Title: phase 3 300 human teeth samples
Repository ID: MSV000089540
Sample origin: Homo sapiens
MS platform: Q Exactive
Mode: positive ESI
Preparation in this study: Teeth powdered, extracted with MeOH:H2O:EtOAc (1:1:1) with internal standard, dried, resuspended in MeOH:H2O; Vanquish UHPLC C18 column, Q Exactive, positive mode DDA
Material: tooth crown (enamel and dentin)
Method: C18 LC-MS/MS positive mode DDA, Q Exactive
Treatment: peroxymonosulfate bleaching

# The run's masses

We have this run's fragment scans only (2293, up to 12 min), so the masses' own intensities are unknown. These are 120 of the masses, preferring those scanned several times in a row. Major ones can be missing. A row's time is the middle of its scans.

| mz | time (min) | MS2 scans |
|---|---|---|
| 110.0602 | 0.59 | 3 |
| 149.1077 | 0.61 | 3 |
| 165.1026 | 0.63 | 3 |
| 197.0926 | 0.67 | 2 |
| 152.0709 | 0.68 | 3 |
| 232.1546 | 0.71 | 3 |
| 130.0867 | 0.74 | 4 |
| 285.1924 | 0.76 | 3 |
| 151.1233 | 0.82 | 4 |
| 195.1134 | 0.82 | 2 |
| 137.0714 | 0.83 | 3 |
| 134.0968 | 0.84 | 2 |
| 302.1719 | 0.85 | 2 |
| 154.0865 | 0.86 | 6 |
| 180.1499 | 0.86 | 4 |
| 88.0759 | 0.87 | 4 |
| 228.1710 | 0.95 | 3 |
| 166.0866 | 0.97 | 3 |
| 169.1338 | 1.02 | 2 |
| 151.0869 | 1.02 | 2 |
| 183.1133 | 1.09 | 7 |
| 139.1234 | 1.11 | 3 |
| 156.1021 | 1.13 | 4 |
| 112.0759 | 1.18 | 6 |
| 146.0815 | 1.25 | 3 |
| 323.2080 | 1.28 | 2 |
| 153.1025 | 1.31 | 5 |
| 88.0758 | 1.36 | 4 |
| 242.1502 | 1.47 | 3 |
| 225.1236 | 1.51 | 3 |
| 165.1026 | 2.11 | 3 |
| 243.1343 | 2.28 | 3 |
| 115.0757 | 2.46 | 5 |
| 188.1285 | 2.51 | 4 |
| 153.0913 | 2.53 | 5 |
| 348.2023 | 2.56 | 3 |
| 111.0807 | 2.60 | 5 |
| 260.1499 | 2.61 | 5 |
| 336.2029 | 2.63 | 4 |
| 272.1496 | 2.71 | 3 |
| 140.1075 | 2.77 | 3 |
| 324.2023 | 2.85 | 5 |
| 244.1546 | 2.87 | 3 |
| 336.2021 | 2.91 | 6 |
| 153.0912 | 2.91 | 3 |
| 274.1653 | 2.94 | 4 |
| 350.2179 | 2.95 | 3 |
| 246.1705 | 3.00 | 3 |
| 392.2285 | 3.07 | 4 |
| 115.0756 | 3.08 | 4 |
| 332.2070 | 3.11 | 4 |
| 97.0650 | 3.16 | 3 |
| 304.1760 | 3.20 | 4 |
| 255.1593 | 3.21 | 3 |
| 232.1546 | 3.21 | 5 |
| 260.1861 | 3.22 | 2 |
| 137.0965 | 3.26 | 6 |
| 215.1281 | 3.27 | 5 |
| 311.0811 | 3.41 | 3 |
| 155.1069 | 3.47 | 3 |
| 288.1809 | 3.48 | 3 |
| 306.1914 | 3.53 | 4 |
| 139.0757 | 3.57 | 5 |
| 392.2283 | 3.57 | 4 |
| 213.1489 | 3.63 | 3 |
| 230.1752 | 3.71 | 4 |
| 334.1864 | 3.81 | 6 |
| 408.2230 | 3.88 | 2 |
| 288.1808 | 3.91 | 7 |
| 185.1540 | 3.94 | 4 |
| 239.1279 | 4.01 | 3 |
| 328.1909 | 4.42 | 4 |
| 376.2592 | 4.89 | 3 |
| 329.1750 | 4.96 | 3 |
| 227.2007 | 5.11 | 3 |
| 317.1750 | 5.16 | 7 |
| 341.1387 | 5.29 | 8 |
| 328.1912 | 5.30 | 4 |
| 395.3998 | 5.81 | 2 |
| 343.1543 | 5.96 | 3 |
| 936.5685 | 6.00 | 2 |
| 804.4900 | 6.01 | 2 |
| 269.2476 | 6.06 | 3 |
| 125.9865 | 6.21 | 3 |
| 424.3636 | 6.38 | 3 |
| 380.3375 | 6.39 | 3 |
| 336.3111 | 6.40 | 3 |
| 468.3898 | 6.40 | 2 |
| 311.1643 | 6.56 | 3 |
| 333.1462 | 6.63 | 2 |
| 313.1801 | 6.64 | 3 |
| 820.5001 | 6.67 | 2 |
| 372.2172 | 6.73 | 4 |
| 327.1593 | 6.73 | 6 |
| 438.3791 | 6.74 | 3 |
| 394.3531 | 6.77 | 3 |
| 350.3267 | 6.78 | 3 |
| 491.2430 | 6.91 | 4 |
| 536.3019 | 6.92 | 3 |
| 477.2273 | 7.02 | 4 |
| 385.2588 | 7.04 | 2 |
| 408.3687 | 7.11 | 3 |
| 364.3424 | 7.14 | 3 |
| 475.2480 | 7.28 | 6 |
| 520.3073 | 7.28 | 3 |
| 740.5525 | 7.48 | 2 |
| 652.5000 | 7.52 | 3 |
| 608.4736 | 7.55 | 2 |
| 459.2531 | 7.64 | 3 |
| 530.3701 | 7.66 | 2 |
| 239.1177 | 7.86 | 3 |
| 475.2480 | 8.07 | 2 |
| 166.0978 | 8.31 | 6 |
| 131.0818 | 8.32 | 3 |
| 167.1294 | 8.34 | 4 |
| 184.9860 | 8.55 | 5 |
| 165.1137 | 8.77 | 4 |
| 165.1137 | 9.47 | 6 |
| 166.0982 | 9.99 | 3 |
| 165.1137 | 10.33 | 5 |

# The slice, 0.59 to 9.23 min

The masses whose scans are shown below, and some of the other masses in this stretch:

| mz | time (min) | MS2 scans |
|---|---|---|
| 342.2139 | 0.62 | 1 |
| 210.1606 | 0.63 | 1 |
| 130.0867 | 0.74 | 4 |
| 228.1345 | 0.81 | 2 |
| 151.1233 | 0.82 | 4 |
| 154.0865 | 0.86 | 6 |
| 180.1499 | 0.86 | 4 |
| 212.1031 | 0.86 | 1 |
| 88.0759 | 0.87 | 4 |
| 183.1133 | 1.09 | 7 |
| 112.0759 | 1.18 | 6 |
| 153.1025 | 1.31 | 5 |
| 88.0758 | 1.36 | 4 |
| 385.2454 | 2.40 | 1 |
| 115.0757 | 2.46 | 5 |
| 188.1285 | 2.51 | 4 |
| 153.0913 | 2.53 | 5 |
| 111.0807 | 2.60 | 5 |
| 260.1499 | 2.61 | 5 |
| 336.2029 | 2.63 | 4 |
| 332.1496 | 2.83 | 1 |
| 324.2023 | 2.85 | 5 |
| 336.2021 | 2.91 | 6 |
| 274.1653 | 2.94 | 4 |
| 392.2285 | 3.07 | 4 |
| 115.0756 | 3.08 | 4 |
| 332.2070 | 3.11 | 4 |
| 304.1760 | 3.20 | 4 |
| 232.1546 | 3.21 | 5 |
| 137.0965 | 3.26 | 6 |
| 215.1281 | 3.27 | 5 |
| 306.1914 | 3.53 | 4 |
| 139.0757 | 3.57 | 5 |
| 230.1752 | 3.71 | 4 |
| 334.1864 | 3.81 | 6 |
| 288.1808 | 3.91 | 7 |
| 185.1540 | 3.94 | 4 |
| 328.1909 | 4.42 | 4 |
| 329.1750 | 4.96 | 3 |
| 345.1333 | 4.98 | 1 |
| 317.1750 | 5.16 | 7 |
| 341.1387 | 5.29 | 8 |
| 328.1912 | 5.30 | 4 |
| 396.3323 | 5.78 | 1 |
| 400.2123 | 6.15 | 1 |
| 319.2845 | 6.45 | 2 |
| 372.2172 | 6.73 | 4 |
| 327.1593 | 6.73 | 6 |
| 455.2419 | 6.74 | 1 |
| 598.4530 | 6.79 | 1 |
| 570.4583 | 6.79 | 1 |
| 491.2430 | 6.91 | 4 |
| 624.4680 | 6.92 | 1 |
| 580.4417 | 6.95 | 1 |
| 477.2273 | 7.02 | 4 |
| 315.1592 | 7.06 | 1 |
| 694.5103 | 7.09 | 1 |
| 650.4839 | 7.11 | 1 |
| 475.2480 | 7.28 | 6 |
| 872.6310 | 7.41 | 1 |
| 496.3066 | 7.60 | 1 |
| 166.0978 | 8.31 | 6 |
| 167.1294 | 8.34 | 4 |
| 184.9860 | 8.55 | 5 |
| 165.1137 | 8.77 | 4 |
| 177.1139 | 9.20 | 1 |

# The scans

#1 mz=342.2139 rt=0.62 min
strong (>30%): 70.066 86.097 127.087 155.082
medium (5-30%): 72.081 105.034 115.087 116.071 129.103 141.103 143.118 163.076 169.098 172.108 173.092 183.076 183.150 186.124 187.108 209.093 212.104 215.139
Ion C15H28N5O4+, likely [M+H]+ of C15H27N5O4; structure open. (p = 0.88).
Annotated peaks:
215.139 C10H19N2O3+
212.104 C9H14N3O3+
209.093 C10H13N2O3+
187.108 C8H15N2O3+
186.124 C8H16N3O2+
183.150 C10H19N2O+
183.076 C8H11N2O3+
173.092 C7H13N2O3+
172.108 C7H14N3O2+
169.098 C8H13N2O2+
163.076 C10H11O2+
155.082 C7H11N2O2+
143.118 C7H15N2O+
141.103 C7H13N2O+
129.103 C6H13N2O+
127.087 C6H11N2O+
116.071 C5H10NO2+
115.087 C5H11N2O+
105.034 C7H5O+
86.097 C5H12N+
72.081 C4H10N+
70.066 C4H8N+

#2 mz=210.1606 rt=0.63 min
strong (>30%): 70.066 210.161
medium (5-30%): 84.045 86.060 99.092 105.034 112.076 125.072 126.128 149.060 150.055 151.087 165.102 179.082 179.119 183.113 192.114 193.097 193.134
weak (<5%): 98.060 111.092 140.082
Composition C11H20N3O+; not identified further. (p = 0.91).
Annotated peaks:
210.161 precursor
193.134 C11H17N2O+ (loss of NH3)
179.119 C10H15N2O+ (loss of CH5N)
165.102 C9H13N2O+ (loss of C2H7N)
151.087 C8H11N2O+ (loss of C3H9N)
140.082 C6H10N3O+ (loss of C5H10)
126.128 C8H16N+ (loss of C3H4N2O)
125.072 C6H9N2O+ (loss of C5H11N)
112.076 C6H10NO+ (loss of C5H10N2)
111.092 C6H11N2+ (loss of C5H9NO)
105.034 C7H5O+
99.092 C5H11N2+
98.060 C5H8NO+
86.060 C4H8NO+
84.045 C4H6NO+
70.066 C4H8N+

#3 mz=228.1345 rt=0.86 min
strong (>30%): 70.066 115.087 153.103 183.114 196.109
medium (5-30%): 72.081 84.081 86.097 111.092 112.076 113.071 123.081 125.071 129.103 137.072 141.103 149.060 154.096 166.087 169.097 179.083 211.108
Ion C10H18N3O3+, likely [M+H]+ of C10H17N3O3; structure open. (p = 0.85).
Annotated peaks:
211.108 C10H15N2O3+ (loss of NH3)
196.109 C9H14N3O2+ (loss of CH4O)
183.114 C9H15N2O2+ (loss of CH3NO)
179.083 C9H11N2O2+
169.097 C8H13N2O2+ (loss of C2H5NO)
166.087 C9H12NO2+ (loss of CH6N2O)
153.103 C8H13N2O+ (loss of C2H5NO2)
149.060 C9H9O2+
141.103 C7H13N2O+ (loss of C3H5NO2)
137.072 C7H9N2O+ (loss of C3H9NO2)
129.103 C6H13N2O+ (loss of C4H5NO2)
125.071 C6H9N2O+
123.081 C8H11O+
115.087 C5H11N2O+
113.071 C5H9N2O+
112.076 C6H10NO+
111.092 C6H11N2+
86.097 C5H12N+
84.081 C5H10N+
72.081 C4H10N+
70.066 C4H8N+

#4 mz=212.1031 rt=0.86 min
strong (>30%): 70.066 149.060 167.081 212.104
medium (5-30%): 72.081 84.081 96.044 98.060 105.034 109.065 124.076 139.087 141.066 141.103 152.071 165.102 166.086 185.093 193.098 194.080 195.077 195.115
Ion C9H14N3O3+, likely [M+H]+ of C9H13N3O3; structure open. (p = 0.84).
Annotated peaks:
212.104 precursor
195.077 C9H11N2O3+ (loss of NH3)
185.093 C8H13N2O3+ (loss of HCN)
167.081 C8H11N2O2+ (loss of CH3NO)
152.071 C8H10NO2+ (loss of CH4N2O)
141.103 C7H13N2O+ (loss of C2HNO2)
141.066 C6H9N2O2+ (loss of C3H5NO)
139.087 C7H11N2O+ (loss of C2H3NO2)
124.076 C7H10NO+ (loss of C2H4N2O2)
109.065 C7H9O+
105.034 C7H5O+
98.060 C5H8NO+
96.044 C5H6NO+
84.081 C5H10N+
72.081 C4H10N+
70.066 C4H8N+

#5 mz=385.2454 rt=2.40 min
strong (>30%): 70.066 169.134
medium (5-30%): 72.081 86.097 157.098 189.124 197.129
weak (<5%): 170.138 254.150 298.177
Ion C18H33N4O5+, likely [M+H]+ of C18H32N4O5; structure open. (p = 1.00).
Annotated peaks:
298.177 C14H24N3O4+ (loss of C4H9NO)
254.150 C12H20N3O3+
197.129 C10H17N2O2+
189.124 C8H17N2O3+
169.134 C9H17N2O+
157.098 C7H13N2O2+
86.097 C5H12N+
72.081 C4H10N+
70.066 C4H8N+

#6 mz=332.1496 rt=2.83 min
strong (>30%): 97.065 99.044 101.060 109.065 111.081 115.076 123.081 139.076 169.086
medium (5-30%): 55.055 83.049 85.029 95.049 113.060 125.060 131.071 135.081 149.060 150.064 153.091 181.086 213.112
Level 4: C18H22NO5+.
Annotated peaks:
213.112 C11H17O4+
181.086 C10H13O3+
169.086 C9H13O3+
153.091 C9H13O2+
149.060 C9H9O2+
139.076 C8H11O2+
135.081 C9H11O+
131.071 C6H11O3+
125.060 C7H9O2+
123.081 C8H11O+
115.076 C6H11O2+
113.060 C6H9O2+
111.081 C7H11O+
109.065 C7H9O+
101.060 C5H9O2+
99.044 C5H7O2+
97.065 C6H9O+
95.049 C6H7O+
85.029 C4H5O2+
83.049 C5H7O+
55.055 C4H7+

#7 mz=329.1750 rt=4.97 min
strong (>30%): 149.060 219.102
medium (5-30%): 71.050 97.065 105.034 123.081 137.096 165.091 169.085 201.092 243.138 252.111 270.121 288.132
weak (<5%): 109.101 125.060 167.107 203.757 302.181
Ion C20H25O4+, likely [M+H]+ of C20H24O4; structure open. (p = 0.73).
Annotated peaks:
243.138 C16H19O2+ (loss of C4H6O2)
219.102 C13H15O3+
201.092 C13H13O2+
167.107 C10H15O2+
165.091 C10H13O2+
149.060 C9H9O2+
137.096 C9H13O+
125.060 C7H9O2+
123.081 C8H11O+
109.101 C8H13+
105.034 C7H5O+
97.065 C6H9O+
71.050 C4H7O+

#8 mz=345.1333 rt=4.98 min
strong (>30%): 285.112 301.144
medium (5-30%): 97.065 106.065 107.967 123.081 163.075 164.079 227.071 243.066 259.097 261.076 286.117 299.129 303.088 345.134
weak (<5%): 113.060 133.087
Ion C19H21O6+, likely [M+H]+ of C19H20O6; structure open. (p = 0.89).
Annotated peaks:
345.134 precursor
303.088 C16H15O6+ (loss of C3H6)
301.144 C18H21O4+ (loss of CO2)
299.129 C18H19O4+ (loss of CH2O2)
285.112 C17H17O4+ (loss of C2H4O2)
261.076 C14H13O5+ (loss of C5H8O)
259.097 C15H15O4+ (loss of C4H6O2)
243.066 C14H11O4+
227.071 C14H11O3+
163.075 C10H11O2+
133.087 C6H13O3+
123.081 C8H11O+
113.060 C6H9O2+
97.065 C6H9O+

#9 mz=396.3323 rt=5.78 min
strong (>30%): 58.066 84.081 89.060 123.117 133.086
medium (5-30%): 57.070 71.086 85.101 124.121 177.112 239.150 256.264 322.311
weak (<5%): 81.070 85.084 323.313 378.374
Composition C20H46NO6+; not identified further. (p = 0.98). Class: Organooxygen compounds.
Annotated peaks:
239.150 C10H23O6+
177.112 C8H17O4+
133.086 C6H13O3+
123.117 C9H15+
89.060 C4H9O2+
85.101 C6H13+
81.070 C6H9+
71.086 C5H11+
57.070 C4H9+

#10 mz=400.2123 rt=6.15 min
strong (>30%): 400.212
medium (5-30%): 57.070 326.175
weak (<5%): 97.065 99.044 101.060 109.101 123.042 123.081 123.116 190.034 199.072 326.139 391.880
Ion formula probably C23H30NO5+. (p = 0.55).
Annotated peaks:
400.212 precursor
326.175 C20H24NO3+ (loss of C3H6O2)
326.139 C19H20NO4+ (loss of C4H10O)
123.081 C8H11O+
109.101 C8H13+
101.060 C5H9O2+
99.044 C5H7O2+
97.065 C6H9O+
57.070 C4H9+

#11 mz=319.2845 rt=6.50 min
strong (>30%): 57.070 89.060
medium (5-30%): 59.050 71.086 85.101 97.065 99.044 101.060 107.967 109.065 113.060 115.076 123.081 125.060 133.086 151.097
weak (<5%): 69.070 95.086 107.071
Ion C18H39O4+, likely [M+H]+ of C18H38O4; structure open. (p = 0.87). Class: Organooxygen compounds.
Annotated peaks:
151.097 C6H15O4+
123.081 C8H11O+
115.076 C6H11O2+
113.060 C6H9O2+
109.065 C7H9O+
107.071 C4H11O3+
101.060 C5H9O2+
99.044 C5H7O2+
97.065 C6H9O+
95.086 C7H11+
85.101 C6H13+
71.086 C5H11+
69.070 C5H9+
59.050 C3H7O+
57.070 C4H9+
Chance of each structure for C18H38O4 [M+H]+:
Triethylene Glycol Monododecyl Ether, CCCCCCCCCCCCOCCOCCOCCO, p=0.21
something else, p=0.79

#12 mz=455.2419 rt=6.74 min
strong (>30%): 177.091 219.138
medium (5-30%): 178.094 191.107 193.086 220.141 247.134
Ion formula probably C27H35O6+. (p = 0.62).
Annotated peaks:
247.134 C15H19O3+
219.138 C14H19O2+
193.086 C11H13O3+
191.107 C12H15O2+
177.091 C11H13O2+

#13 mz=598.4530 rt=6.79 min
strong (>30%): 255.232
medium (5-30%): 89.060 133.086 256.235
[M+NH4]+ of C30H60O10; probably CCCCCCCCCCCCCC(=O)OCCOCCOCCOCCOCCOCCOCCOCCO or a near isomer. (p = 0.74).
Annotated peaks:
255.232 C16H31O2+
133.086 C6H13O3+
89.060 C4H9O2+

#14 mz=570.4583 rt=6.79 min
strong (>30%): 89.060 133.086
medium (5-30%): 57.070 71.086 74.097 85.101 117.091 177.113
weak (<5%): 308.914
Composition C29H64NO9+; not identified further. (p = 1.00).
Annotated peaks:
177.113 C8H17O4+
133.086 C6H13O3+
117.091 C6H13O2+
89.060 C4H9O2+
85.101 C6H13+
71.086 C5H11+
57.070 C4H9+

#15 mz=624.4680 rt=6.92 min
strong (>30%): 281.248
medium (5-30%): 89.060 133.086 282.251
Ion C32H66NO10+, likely [M+NH4]+ of C32H62O10; structure open. (p = 0.99). Class: Fatty Acyls.
Annotated peaks:
281.248 C18H33O2+
133.086 C6H13O3+
89.060 C4H9O2+
Chance of each structure for C32H62O10 [M+NH4]+:
CCCCCCC=CCCCCCCCC(=O)OCCOCCOCCOCCOCCOCCOCCOCCO (in silico), p=0.18
something else, p=0.82

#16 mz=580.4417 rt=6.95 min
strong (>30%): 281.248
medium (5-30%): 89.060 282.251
Ion C30H62NO9+, likely [M+NH4]+ of C30H58O9; structure open. (p = 0.89).
Annotated peaks:
281.248 C18H33O2+
89.060 C4H9O2+
Chance of each structure for C30H58O9 [M+NH4]+:
CCCCCCC=CCCCCCCCC(=O)OCCOCCOCCOCCOCCOCCOCCO (in silico), p=0.20
something else, p=0.80

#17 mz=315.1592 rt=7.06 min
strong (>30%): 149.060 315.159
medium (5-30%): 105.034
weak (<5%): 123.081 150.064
Ion formula probably C19H23O4+. (p = 0.58).
Annotated peaks:
315.159 precursor
149.060 C9H9O2+
123.081 C8H11O+
105.034 C7H5O+

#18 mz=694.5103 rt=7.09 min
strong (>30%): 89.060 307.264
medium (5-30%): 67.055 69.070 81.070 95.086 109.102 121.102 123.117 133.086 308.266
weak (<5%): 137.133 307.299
Ion C36H72NO11+, likely [M+NH4]+ of C36H68O11; structure open. (p = 0.91). Class: Fatty Acyls.
Annotated peaks:
307.299 C21H39O+
307.264 C20H35O2+
137.133 C10H17+
133.086 C6H13O3+
123.117 C9H15+
121.102 C9H13+
109.102 C8H13+
95.086 C7H11+
89.060 C4H9O2+
81.070 C6H9+
69.070 C5H9+
67.055 C5H7+
Chance of each structure for C36H68O11 [M+NH4]+:
CCCCCC=CCC=CCCCCCCCC(=O)OCCOCCOCCOCCOCCOCCOCCOCCOCCO (in silico), p=0.22
something else, p=0.78

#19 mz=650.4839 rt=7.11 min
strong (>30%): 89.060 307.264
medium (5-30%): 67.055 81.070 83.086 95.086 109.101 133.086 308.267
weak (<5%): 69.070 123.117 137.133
Ion C34H68NO10+, likely [M+NH4]+ of C34H64O10; structure open. (p = 0.92). Class: Fatty Acyls.
Annotated peaks:
307.264 C20H35O2+
137.133 C10H17+
123.117 C9H15+
109.101 C8H13+
95.086 C7H11+
83.086 C6H11+
81.070 C6H9+
69.070 C5H9+
67.055 C5H7+
Chance of each structure for C34H64O10 [M+NH4]+:
CCCCCC=CCC=CCCCCCCCC(=O)OCCOCCOCCOCCOCCOCCOCCOCCO (in silico), p=0.19
something else, p=0.81

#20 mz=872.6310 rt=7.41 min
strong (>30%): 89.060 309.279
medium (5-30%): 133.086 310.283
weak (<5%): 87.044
Ion C44H90NO15+, likely [M+NH4]+ of C44H86O15; structure open. (p = 0.92).
Annotated peaks:
309.279 C20H37O2+
133.086 C6H13O3+
89.060 C4H9O2+
87.044 C4H7O2+
Chance of each structure for C44H86O15 [M+NH4]+:
CCCCCCCCC=CCCCCCCCC(=O)OCCOCCOCCOCCOCCOCCOCCOCCOCCOCCOCCOCCOCCO (in silico), p=0.20
something else, p=0.80

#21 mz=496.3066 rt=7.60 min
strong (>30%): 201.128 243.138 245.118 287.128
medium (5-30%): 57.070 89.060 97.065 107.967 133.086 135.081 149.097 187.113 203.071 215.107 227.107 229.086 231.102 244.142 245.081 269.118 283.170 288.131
Ion C30H42NO5+, likely [M+NH4]+ of C30H38O5; structure open. (p = 0.94).
Annotated peaks:
287.128 C17H19O4+
283.170 C19H23O2+
269.118 C17H17O3+
245.118 C15H17O3+
245.081 C14H13O4+
243.138 C16H19O2+
231.102 C14H15O3+
229.086 C14H13O3+
227.107 C15H15O2+
215.107 C14H15O2+
203.071 C12H11O3+
201.128 C14H17O+
187.113 C13H15O+
149.097 C10H13O+
135.081 C9H11O+
97.065 C6H9O+
57.070 C4H9+

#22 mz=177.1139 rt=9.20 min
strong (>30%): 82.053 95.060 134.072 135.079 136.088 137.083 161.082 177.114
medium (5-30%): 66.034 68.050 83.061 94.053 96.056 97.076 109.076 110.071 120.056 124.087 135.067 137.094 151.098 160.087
Ion formula probably C9H13N4+. This ion alone may not settle the call. (p = 0.74).
Annotated peaks:
177.114 precursor
161.082 C8H9N4+ (loss of CH4)
160.087 C9H10N3+ (loss of NH3)
151.098 C7H11N4+ (loss of C2H2)
137.094 C7H11N3+•
137.083 C6H9N4+ (loss of C3H4)
136.088 C7H10N3+ (loss of C2H3N)
135.079 C7H9N3+•
135.067 C6H7N4+ (loss of C3H6)
134.072 C7H8N3+ (loss of C2H5N)
124.087 C6H10N3+ (loss of C3H3N)
120.056 C6H6N3+ (loss of C3H7N)
110.071 C5H8N3+ (loss of C4H5N)
109.076 C6H9N2+ (loss of C3H4N2)
97.076 C5H9N2+ (loss of C4H4N2)
96.056 C4H6N3+ (loss of C5H7N)
95.060 C5H7N2+ (loss of C4H6N2)
94.053 C5H6N2+•
83.061 C4H7N2+ (loss of C5H6N2)
68.050 C4H6N+
66.034 C4H4N+

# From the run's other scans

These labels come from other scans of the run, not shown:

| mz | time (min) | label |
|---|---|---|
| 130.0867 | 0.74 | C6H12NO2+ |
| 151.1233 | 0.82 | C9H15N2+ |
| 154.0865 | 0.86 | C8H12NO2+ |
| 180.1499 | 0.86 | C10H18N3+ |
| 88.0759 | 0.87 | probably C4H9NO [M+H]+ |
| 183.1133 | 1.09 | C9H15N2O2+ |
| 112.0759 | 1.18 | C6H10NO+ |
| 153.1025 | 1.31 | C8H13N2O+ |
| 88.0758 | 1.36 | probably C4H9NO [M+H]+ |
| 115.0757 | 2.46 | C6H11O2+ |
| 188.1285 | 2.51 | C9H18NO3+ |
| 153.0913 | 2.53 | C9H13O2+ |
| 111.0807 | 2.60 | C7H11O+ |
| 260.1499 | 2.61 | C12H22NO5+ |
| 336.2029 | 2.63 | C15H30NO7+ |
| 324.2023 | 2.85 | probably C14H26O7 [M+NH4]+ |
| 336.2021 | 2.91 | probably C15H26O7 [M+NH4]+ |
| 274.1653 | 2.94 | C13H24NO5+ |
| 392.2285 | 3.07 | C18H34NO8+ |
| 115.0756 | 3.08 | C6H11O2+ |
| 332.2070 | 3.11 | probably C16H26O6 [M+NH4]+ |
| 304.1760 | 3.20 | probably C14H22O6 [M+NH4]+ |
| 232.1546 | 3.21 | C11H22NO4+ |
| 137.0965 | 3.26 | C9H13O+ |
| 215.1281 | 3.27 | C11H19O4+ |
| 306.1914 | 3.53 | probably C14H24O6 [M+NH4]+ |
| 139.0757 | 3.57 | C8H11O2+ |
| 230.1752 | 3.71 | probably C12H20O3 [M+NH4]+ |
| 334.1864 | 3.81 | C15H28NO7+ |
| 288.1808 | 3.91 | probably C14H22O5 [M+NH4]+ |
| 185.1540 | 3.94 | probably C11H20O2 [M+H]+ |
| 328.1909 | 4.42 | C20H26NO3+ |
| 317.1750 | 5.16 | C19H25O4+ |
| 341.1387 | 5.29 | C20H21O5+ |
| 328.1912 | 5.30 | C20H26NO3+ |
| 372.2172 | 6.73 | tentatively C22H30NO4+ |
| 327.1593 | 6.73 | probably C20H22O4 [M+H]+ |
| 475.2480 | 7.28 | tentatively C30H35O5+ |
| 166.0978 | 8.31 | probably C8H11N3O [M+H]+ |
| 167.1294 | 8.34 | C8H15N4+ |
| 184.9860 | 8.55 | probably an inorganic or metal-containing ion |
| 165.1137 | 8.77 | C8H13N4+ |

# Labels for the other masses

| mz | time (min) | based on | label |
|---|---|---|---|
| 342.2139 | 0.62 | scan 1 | probably C15H27N5O4 [M+H]+ |
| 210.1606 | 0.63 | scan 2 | C11H20N3O+ |
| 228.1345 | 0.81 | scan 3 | probably C10H17N3O3 [M+H]+ |
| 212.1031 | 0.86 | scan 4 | probably C9H13N3O3 [M+H]+ |
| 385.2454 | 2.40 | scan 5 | probably C18H32N4O5 [M+H]+ |
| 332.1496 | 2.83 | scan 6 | C18H22NO5+ |
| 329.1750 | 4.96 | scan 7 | probably C20H24O4 [M+H]+ |
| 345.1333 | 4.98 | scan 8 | probably C19H20O6 [M+H]+ |
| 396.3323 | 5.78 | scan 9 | C20H46NO6+ |
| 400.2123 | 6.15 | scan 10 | tentatively C23H30NO5+ |
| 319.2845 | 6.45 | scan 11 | probably C18H38O4 [M+H]+ |
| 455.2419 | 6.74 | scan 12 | tentatively C27H35O6+ |
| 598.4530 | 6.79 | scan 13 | likely CCCCCCCCCCCCCC(=O)OCCOCCOCCOCCOCCOCCOCCOCCO or an isomer, C30H60O10 [M+NH4]+, usually a lab contaminant |
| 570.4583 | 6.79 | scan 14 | C29H64NO9+ |
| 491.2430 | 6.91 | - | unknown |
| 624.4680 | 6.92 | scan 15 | probably C32H62O10 [M+NH4]+ |
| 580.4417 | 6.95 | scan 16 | probably C30H58O9 [M+NH4]+ |
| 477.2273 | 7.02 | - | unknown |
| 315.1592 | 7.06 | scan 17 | tentatively C19H23O4+ |
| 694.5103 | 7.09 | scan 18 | probably C36H68O11 [M+NH4]+ |
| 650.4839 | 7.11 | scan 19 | probably C34H64O10 [M+NH4]+ |
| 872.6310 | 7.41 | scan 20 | probably C44H86O15 [M+NH4]+ |
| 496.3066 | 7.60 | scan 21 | probably C30H38O5 [M+NH4]+ |
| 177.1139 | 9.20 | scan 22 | tentatively C9H13N4+ |